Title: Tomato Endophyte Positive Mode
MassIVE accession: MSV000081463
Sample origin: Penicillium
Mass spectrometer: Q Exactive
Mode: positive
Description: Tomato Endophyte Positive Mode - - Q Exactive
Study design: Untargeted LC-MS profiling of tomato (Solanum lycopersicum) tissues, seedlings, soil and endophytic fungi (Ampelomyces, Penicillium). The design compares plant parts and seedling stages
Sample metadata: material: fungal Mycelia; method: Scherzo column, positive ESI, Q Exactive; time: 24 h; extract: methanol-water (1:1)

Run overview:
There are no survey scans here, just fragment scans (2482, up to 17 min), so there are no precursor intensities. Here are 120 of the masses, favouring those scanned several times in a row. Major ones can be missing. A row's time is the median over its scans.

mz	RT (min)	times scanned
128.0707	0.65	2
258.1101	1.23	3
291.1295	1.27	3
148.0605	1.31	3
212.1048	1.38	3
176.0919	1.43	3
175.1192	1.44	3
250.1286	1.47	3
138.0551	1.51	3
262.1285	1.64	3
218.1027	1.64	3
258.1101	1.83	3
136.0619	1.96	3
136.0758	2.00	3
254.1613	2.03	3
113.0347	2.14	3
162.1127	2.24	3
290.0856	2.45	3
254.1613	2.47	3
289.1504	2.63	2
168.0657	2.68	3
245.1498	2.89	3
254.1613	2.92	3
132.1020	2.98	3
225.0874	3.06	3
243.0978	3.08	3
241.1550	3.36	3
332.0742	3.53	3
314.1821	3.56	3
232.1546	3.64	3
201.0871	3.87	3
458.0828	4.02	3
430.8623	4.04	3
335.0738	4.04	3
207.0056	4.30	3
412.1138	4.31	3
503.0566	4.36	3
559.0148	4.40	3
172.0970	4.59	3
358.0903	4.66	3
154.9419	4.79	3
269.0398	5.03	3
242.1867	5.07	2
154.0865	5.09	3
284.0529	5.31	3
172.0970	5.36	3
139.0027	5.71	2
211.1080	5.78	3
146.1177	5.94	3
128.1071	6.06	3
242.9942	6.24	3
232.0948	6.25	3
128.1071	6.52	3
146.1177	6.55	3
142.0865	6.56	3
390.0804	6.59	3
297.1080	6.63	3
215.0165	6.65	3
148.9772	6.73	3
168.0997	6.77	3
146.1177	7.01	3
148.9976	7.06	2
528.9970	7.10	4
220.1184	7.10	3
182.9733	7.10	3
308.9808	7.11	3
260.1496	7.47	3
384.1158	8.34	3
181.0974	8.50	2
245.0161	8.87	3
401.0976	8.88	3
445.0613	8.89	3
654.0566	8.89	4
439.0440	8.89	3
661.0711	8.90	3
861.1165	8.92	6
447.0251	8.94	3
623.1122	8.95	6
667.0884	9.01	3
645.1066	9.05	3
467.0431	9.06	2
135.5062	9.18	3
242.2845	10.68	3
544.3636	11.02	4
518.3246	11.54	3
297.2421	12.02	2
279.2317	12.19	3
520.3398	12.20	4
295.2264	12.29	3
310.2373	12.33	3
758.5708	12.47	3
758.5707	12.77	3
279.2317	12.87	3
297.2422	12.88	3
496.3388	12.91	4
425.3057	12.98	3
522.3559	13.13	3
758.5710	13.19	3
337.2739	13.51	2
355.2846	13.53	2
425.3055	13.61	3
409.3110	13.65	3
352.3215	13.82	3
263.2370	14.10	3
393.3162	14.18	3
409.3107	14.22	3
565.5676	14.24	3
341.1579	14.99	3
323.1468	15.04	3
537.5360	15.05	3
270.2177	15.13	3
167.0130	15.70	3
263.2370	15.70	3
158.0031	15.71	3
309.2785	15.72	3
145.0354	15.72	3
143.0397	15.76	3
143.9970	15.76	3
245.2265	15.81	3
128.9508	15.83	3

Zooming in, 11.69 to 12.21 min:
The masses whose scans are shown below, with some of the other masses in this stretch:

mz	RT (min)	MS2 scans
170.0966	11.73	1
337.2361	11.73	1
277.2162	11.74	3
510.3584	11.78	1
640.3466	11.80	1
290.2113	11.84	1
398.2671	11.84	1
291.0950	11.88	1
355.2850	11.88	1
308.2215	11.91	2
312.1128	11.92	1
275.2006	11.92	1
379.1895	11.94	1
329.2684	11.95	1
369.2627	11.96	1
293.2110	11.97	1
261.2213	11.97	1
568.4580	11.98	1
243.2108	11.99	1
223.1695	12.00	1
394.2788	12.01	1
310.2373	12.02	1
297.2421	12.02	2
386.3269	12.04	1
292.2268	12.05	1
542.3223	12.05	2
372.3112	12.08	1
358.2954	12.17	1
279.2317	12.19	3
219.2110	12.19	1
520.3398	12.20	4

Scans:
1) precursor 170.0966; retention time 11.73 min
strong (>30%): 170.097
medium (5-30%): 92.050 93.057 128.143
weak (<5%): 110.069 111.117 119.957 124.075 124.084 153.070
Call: Ion formula C12H12N+; adduct and structure open. (p = 1.00). Class: Benzene and substituted derivatives.
Peak assignments: 170.097: C12H12N+ (precursor) | 153.070: C12H9+ (loss of NH3) | 93.057: C6H7N+• | 92.050: C6H6N+ (loss of C6H6)

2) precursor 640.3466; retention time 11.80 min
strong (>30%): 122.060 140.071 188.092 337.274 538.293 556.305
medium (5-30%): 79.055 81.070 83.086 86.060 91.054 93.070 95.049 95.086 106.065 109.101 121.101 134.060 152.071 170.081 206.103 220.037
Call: C29H55NO12P+; most likely C29H54NO12P as [M+H]+. No structure assigned. (p = 0.93).
Peak assignments: 556.305: C28H47NO8P+ | 538.293: C28H45NO7P+ | 337.274: C21H37O3+ | 220.037: C7H11NO5P+ | 206.103: C8H16NO5+ | 188.092: C8H14NO4+ | 170.081: C8H12NO3+ | 152.071: C8H10NO2+ | 140.071: C7H10NO2+ | 134.060: C8H8NO+ | 122.060: C7H8NO+ | 121.101: C9H13+ | 109.101: C8H13+ | 106.065: C7H8N+ | 95.086: C7H11+ | 95.049: C6H7O+ | 93.070: C7H9+ | 91.054: C7H7+ | 86.060: C4H8NO+ | 83.086: C6H11+ | 81.070: C6H9+ | 79.055: C6H7+
Possible structures for C29H54NO12P [M+H]+ (probability): CCCCCC=CCC=CCCCCCCCC(=O)OCC(O)COP(=O)(O)OCCNCC1(O)OCC(O)C(O)C1O 0.39 | CCCCCC=CCC=CCCCCCCCC(=O)OC(CO)COP(=O)(O)OCCNCC1(O)OCC(O)C(O)C1O 0.27 | Hexosyl LPE 18:2, CCCCCC=CCC=CCCCCCCCC(=O)OC(CO)COP(=O)(O)OCCNC1OC(CO)C(O)C(O)C1O 0.06 | other 0.28

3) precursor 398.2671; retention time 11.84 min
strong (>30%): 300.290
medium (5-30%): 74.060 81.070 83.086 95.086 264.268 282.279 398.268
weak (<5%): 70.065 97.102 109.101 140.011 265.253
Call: Tentative: SPBP 18:0;O3 (C18H40NO6P, [M+H]+).
Peak assignments: 398.268: C18H41NO6P+ (precursor) | 300.290: C18H38NO2+ (loss of H3PO4) | 140.011: C2H7NO4P+ | 95.086: C7H11+ | 74.060: C3H8NO+

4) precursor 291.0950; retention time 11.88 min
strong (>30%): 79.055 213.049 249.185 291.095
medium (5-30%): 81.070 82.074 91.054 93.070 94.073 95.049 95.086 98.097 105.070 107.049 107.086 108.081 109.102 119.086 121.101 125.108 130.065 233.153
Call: Losses from the precursor: C6H6 to 213.049. Small ions: 130.065 C9H8N+, 125.108 C7H13N2+, 109.102 C8H13+, 108.081 C7H10N+, 107.086 C8H11+, 107.049 C7H7O+, 105.070 C8H9+, 98.097 C6H12N+, 95.086 C7H11+, 95.049 C6H7O+, 93.070 C7H9+, 91.054 C7H7+, 81.070 C6H9+, 79.055 C6H7+.

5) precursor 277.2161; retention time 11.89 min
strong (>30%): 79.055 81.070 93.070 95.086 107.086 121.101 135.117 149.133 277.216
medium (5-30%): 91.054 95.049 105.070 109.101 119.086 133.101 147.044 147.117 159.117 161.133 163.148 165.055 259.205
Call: Ion formula C18H29O2+; adduct and structure open. (p = 1.00).
Peak assignments: 277.216: C18H29O2+ (precursor) | 259.205: C18H27O+ (loss of H2O) | 163.148: C12H19+ | 161.133: C12H17+ | 159.117: C12H15+ | 149.133: C11H17+ | 147.117: C11H15+ | 135.117: C10H15+ | 133.101: C10H13+ | 121.101: C9H13+ | 119.086: C9H11+ | 109.101: C8H13+ | 107.086: C8H11+ | 105.070: C8H9+ | 95.086: C7H11+ | 95.049: C6H7O+ | 93.070: C7H9+ | 91.054: C7H7+ | 81.070: C6H9+ | 79.055: C6H7+

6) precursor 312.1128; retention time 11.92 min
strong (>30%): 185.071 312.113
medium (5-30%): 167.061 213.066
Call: C20H14N3O+; most likely C20H13N3O as [M+H]+. No structure assigned. (p = 0.99).
Peak assignments: 312.113: C20H14N3O+ (precursor) | 185.071: C11H9N2O+ | 167.061: C11H7N2+
Possible structures for C20H13N3O [M+H]+ (probability): (1H-Indol-3-yl)(9H-pyrido[3,4-b]indol-1-yl)methanone, O=C(c1c[nH]c2ccccc12)c1nccc2c1[nH]c1ccccc12 0.16 | Marinoquinoline F, O=C(c1c[nH]c2ccccc12)c1nc2ccccc2c2cc[nH]c12 0.10 | other 0.74

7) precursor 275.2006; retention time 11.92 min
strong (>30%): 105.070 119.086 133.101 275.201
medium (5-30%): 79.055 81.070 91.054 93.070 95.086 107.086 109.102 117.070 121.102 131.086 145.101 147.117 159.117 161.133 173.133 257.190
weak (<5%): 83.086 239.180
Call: Ion formula C18H27O2+; adduct and structure open. (p = 1.00). Class: Fatty Acyls.
Peak assignments: 275.201: C18H27O2+ (precursor) | 257.190: C18H25O+ (loss of H2O) | 239.180: C18H23+ (loss of 2 H2O) | 173.133: C13H17+ | 161.133: C12H17+ | 159.117: C12H15+ | 147.117: C11H15+ | 145.101: C11H13+ | 133.101: C10H13+ | 131.086: C10H11+ | 121.102: C9H13+ | 119.086: C9H11+ | 117.070: C9H9+ | 109.102: C8H13+ | 107.086: C8H11+ | 105.070: C8H9+ | 95.086: C7H11+ | 93.070: C7H9+ | 91.054: C7H7+ | 83.086: C6H11+ | 81.070: C6H9+ | 79.055: C6H7+

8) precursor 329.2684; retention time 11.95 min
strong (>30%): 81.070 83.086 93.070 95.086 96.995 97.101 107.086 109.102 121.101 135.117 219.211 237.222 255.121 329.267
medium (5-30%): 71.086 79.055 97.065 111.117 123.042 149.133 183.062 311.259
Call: Ion formula C19H37O4+; adduct and structure open. (p = 1.00). Class: Glycerolipids.
Peak assignments: 329.267: C19H37O4+ (precursor) | 311.259: C19H35O3+ (loss of H2O) | 237.222: C16H29O+ (loss of C3H8O3) | 219.211: C16H27+ | 149.133: C11H17+ | 135.117: C10H15+ | 121.101: C9H13+ | 111.117: C8H15+ | 109.102: C8H13+ | 107.086: C8H11+ | 97.101: C7H13+ | 97.065: C6H9O+ | 95.086: C7H11+ | 93.070: C7H9+ | 83.086: C6H11+ | 81.070: C6H9+ | 79.055: C6H7+ | 71.086: C5H11+

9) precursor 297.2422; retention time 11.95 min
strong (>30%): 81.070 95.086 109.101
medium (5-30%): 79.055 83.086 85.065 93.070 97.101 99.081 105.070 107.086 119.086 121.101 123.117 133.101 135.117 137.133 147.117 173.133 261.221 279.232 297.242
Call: Ion formula C18H33O3+; adduct and structure open. (p = 1.00).
Peak assignments: 297.242: C18H33O3+ (precursor) | 279.232: C18H31O2+ (loss of H2O) | 261.221: C18H29O+ (loss of 2 H2O) | 147.117: C11H15+ | 137.133: C10H17+ | 135.117: C10H15+ | 133.101: C10H13+ | 123.117: C9H15+ | 121.101: C9H13+ | 119.086: C9H11+ | 109.101: C8H13+ | 107.086: C8H11+ | 105.070: C8H9+ | 99.081: C6H11O+ | 97.101: C7H13+ | 95.086: C7H11+ | 93.070: C7H9+ | 85.065: C5H9O+ | 83.086: C6H11+ | 81.070: C6H9+ | 79.055: C6H7+

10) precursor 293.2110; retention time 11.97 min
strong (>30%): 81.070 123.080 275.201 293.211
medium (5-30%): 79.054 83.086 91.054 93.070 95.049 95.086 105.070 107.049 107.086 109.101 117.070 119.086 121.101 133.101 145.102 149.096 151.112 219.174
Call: Ion formula C18H29O3+; adduct and structure open. (p = 1.00).
Peak assignments: 293.211: C18H29O3+ (precursor) | 275.201: C18H27O2+ (loss of H2O) | 219.174: C15H23O+ (loss of C3H6O2) | 151.112: C10H15O+ | 149.096: C10H13O+ | 145.102: C11H13+ | 133.101: C10H13+ | 123.080: C8H11O+ | 121.101: C9H13+ | 119.086: C9H11+ | 117.070: C9H9+ | 109.101: C8H13+ | 107.086: C8H11+ | 107.049: C7H7O+ | 105.070: C8H9+ | 95.086: C7H11+ | 95.049: C6H7O+ | 93.070: C7H9+ | 91.054: C7H7+ | 83.086: C6H11+ | 81.070: C6H9+ | 79.054: C6H7+

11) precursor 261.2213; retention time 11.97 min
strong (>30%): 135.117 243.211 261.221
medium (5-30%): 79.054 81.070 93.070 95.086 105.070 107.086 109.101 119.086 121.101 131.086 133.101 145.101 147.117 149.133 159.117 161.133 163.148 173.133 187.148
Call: Ion formula C18H29O+; adduct and structure open. (p = 1.00).
Peak assignments: 261.221: C18H29O+ (precursor) | 243.211: C18H27+ (loss of H2O) | 187.148: C14H19+ (loss of C4H10O) | 173.133: C13H17+ (loss of C5H12O) | 163.148: C12H19+ (loss of C6H10O) | 161.133: C12H17+ | 159.117: C12H15+ | 149.133: C11H17+ | 147.117: C11H15+ | 145.101: C11H13+ | 135.117: C10H15+ | 133.101: C10H13+ | 131.086: C10H11+ | 121.101: C9H13+ | 119.086: C9H11+ | 109.101: C8H13+ | 107.086: C8H11+ | 105.070: C8H9+ | 95.086: C7H11+ | 93.070: C7H9+ | 81.070: C6H9+ | 79.054: C6H7+

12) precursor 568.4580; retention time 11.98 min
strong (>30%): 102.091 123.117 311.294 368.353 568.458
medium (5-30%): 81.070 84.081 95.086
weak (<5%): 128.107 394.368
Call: Ion formula C33H62NO6+; adduct and structure open. (p = 0.99). Class: Fatty Acyls.
Peak assignments: 568.458: C33H62NO6+ (precursor) | 394.368: C25H48NO2+ | 368.353: C23H46NO2+ | 311.294: C20H39O2+ | 123.117: C9H15+ | 102.091: C5H12NO+ | 95.086: C7H11+ | 84.081: C5H10N+ | 81.070: C6H9+

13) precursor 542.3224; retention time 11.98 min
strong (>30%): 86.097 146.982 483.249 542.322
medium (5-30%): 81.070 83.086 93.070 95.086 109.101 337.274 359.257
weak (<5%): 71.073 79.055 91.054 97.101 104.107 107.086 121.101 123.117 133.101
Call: C26H50NNaO7P+; most likely C26H50NO7P as [M+Na]+. No structure assigned. (p = 0.98). Class: Glycerophospholipids.
Peak assignments: 542.322: C26H50NNaO7P+ (precursor) | 483.249: C23H41NaO7P+ (loss of C3H9N) | 359.257: C21H36NaO3+ | 337.274: C21H37O3+ | 146.982: C2H5NaO4P+ | 109.101: C8H13+ | 104.107: C5H14NO+ | 95.086: C7H11+ | 93.070: C7H9+ | 86.097: C5H12N+ | 83.086: C6H11+ | 81.070: C6H9+ | 79.055: C6H7+

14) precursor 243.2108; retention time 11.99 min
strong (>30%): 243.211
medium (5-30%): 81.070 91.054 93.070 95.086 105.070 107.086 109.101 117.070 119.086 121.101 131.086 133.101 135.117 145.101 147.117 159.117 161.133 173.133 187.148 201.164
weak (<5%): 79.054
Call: Ion formula C18H27+; adduct and structure open. (p = 1.00).
Peak assignments: 243.211: C18H27+ (precursor) | 201.164: C15H21+ (loss of C3H6) | 187.148: C14H19+ (loss of C4H8) | 173.133: C13H17+ (loss of C5H10) | 161.133: C12H17+ (loss of C6H10) | 159.117: C12H15+ (loss of C6H12) | 147.117: C11H15+ (loss of C7H12) | 145.101: C11H13+ (loss of C7H14) | 135.117: C10H15+ | 133.101: C10H13+ | 131.086: C10H11+ | 121.101: C9H13+ | 119.086: C9H11+ | 117.070: C9H9+ | 109.101: C8H13+ | 107.086: C8H11+ | 105.070: C8H9+ | 95.086: C7H11+ | 93.070: C7H9+ | 91.054: C7H7+ | 81.070: C6H9+ | 79.054: C6H7+

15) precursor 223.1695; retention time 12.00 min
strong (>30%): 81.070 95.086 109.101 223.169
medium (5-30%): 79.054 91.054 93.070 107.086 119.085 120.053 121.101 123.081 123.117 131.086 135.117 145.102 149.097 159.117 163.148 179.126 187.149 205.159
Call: Ion formula C14H23O2+; adduct and structure open. (p = 1.00).
Peak assignments: 223.169: C14H23O2+ (precursor) | 205.159: C14H21O+ (loss of H2O) | 187.149: C14H19+ (loss of 2 H2O) | 163.148: C12H19+ (loss of C2H4O2) | 159.117: C12H15+ | 149.097: C10H13O+ (loss of C4H10O) | 145.102: C11H13+ | 135.117: C10H15+ (loss of C4H8O2) | 123.117: C9H15+ | 123.081: C8H11O+ | 121.101: C9H13+ | 119.085: C9H11+ | 109.101: C8H13+ | 107.086: C8H11+ | 95.086: C7H11+ | 93.070: C7H9+ | 91.054: C7H7+ | 81.070: C6H9+ | 79.054: C6H7+

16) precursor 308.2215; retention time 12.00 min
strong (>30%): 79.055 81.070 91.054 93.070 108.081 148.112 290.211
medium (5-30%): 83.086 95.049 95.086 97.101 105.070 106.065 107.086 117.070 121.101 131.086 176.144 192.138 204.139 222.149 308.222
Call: Ion formula C18H30NO3+; adduct and structure open. (p = 0.99).
Peak assignments: 308.222: C18H30NO3+ (precursor) | 290.211: C18H28NO2+ (loss of H2O) | 222.149: C13H20NO2+ (loss of C5H10O) | 204.139: C13H18NO+ | 192.138: C12H18NO+ | 176.144: C12H18N+ | 148.112: C10H14N+ | 131.086: C10H11+ | 121.101: C9H13+ | 117.070: C9H9+ | 108.081: C7H10N+ | 107.086: C8H11+ | 106.065: C7H8N+ | 105.070: C8H9+ | 97.101: C7H13+ | 95.086: C7H11+ | 95.049: C6H7O+ | 93.070: C7H9+ | 91.054: C7H7+ | 83.086: C6H11+ | 81.070: C6H9+ | 79.055: C6H7+

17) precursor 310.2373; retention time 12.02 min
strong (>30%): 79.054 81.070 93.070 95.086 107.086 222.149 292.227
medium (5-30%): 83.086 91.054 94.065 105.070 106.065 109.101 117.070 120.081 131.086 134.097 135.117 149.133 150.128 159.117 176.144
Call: Ion formula C18H32NO3+; adduct and structure open. (p = 0.99).
Peak assignments: 292.227: C18H30NO2+ (loss of H2O) | 222.149: C13H20NO2+ (loss of C5H12O) | 176.144: C12H18N+ | 159.117: C12H15+ | 150.128: C10H16N+ | 149.133: C11H17+ | 135.117: C10H15+ | 134.097: C9H12N+ | 131.086: C10H11+ | 120.081: C8H10N+ | 117.070: C9H9+ | 109.101: C8H13+ | 107.086: C8H11+ | 106.065: C7H8N+ | 105.070: C8H9+ | 95.086: C7H11+ | 94.065: C6H8N+ | 93.070: C7H9+ | 91.054: C7H7+ | 83.086: C6H11+ | 81.070: C6H9+ | 79.054: C6H7+

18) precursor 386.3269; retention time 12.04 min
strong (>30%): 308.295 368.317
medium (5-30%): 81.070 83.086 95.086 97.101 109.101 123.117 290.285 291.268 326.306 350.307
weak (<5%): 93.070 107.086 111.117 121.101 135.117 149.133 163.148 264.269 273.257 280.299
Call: Ion formula C22H44NO4+; adduct and structure open. (p = 1.00).
Peak assignments: 368.317: C22H42NO3+ (loss of H2O) | 350.307: C22H40NO2+ (loss of 2 H2O) | 326.306: C20H40NO2+ (loss of C2H4O2) | 308.295: C20H38NO+ (loss of C2H6O3) | 291.268: C20H35O+ | 290.285: C20H36N+ | 123.117: C9H15+ | 121.101: C9H13+ | 111.117: C8H15+ | 109.101: C8H13+ | 107.086: C8H11+ | 97.101: C7H13+ | 95.086: C7H11+ | 93.070: C7H9+ | 83.086: C6H11+ | 81.070: C6H9+

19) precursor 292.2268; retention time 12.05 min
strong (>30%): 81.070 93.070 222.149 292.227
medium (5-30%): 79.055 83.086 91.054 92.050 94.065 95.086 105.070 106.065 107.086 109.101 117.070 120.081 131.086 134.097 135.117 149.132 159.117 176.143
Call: Ion formula C18H30NO2+; adduct and structure open. (p = 0.99).
Peak assignments: 292.227: C18H30NO2+ (precursor) | 222.149: C13H20NO2+ (loss of C5H10) | 176.143: C12H18N+ | 159.117: C12H15+ | 149.132: C11H17+ | 135.117: C10H15+ | 134.097: C9H12N+ | 131.086: C10H11+ | 120.081: C8H10N+ | 117.070: C9H9+ | 109.101: C8H13+ | 107.086: C8H11+ | 106.065: C7H8N+ | 105.070: C8H9+ | 95.086: C7H11+ | 94.065: C6H8N+ | 93.070: C7H9+ | 92.050: C6H6N+ | 91.054: C7H7+ | 83.086: C6H11+ | 81.070: C6H9+ | 79.055: C6H7+

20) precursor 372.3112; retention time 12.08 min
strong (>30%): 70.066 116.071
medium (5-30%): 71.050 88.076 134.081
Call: Ion formula C21H42NO4+; adduct and structure open. (p = 1.00).
Peak assignments: 134.081: C5H12NO3+ | 116.071: C5H10NO2+ | 88.076: C4H10NO+ | 71.050: C4H7O+ | 70.066: C4H8N+

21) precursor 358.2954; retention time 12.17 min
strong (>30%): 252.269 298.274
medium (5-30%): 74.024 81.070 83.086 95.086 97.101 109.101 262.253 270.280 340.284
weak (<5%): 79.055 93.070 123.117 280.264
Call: Ion formula C20H40NO4+; adduct and structure open. (p = 1.00). Class: Carboxylic acids and derivatives.
Peak assignments: 340.284: C20H38NO3+ (loss of H2O) | 298.274: C18H36NO2+ (loss of C2H4O2) | 280.264: C18H34NO+ (loss of C2H6O3) | 270.280: C17H36NO+ (loss of C3H4O3) | 262.253: C18H32N+ | 252.269: C17H34N+ | 109.101: C8H13+ | 97.101: C7H13+ | 95.086: C7H11+ | 83.086: C6H11+ | 81.070: C6H9+ | 74.024: C2H4NO2+

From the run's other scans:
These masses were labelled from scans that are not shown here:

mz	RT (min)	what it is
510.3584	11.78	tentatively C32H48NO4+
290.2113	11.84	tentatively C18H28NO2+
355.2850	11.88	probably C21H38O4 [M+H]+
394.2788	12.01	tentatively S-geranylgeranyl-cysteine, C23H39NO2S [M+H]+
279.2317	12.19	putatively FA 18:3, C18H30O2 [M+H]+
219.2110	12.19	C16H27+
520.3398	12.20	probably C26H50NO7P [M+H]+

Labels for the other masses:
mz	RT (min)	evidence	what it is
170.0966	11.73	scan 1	C12H12N+
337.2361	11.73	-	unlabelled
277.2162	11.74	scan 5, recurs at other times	C18H29O2+ (perhaps background, or a peak's tail)
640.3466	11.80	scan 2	probably C29H54NO12P [M+H]+
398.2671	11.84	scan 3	tentatively SPBP 18:0;O3 or an isomer, C18H40NO6P [M+H]+
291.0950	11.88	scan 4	unlabelled
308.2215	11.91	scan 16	C18H30NO3+
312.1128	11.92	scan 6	probably C20H13N3O [M+H]+
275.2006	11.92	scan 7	C18H27O2+
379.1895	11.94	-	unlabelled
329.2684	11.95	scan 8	C19H37O4+
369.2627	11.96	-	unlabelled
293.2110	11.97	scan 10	C18H29O3+
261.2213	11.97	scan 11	C18H29O+
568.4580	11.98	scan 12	C33H62NO6+
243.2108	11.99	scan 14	C18H27+
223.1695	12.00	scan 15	C14H23O2+
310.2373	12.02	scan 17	C18H32NO3+
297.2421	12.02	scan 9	C18H33O3+
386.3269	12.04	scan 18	C22H44NO4+
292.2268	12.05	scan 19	C18H30NO2+
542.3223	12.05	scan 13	probably C26H50NO7P [M+Na]+
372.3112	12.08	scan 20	C21H42NO4+
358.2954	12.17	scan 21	C20H40NO4+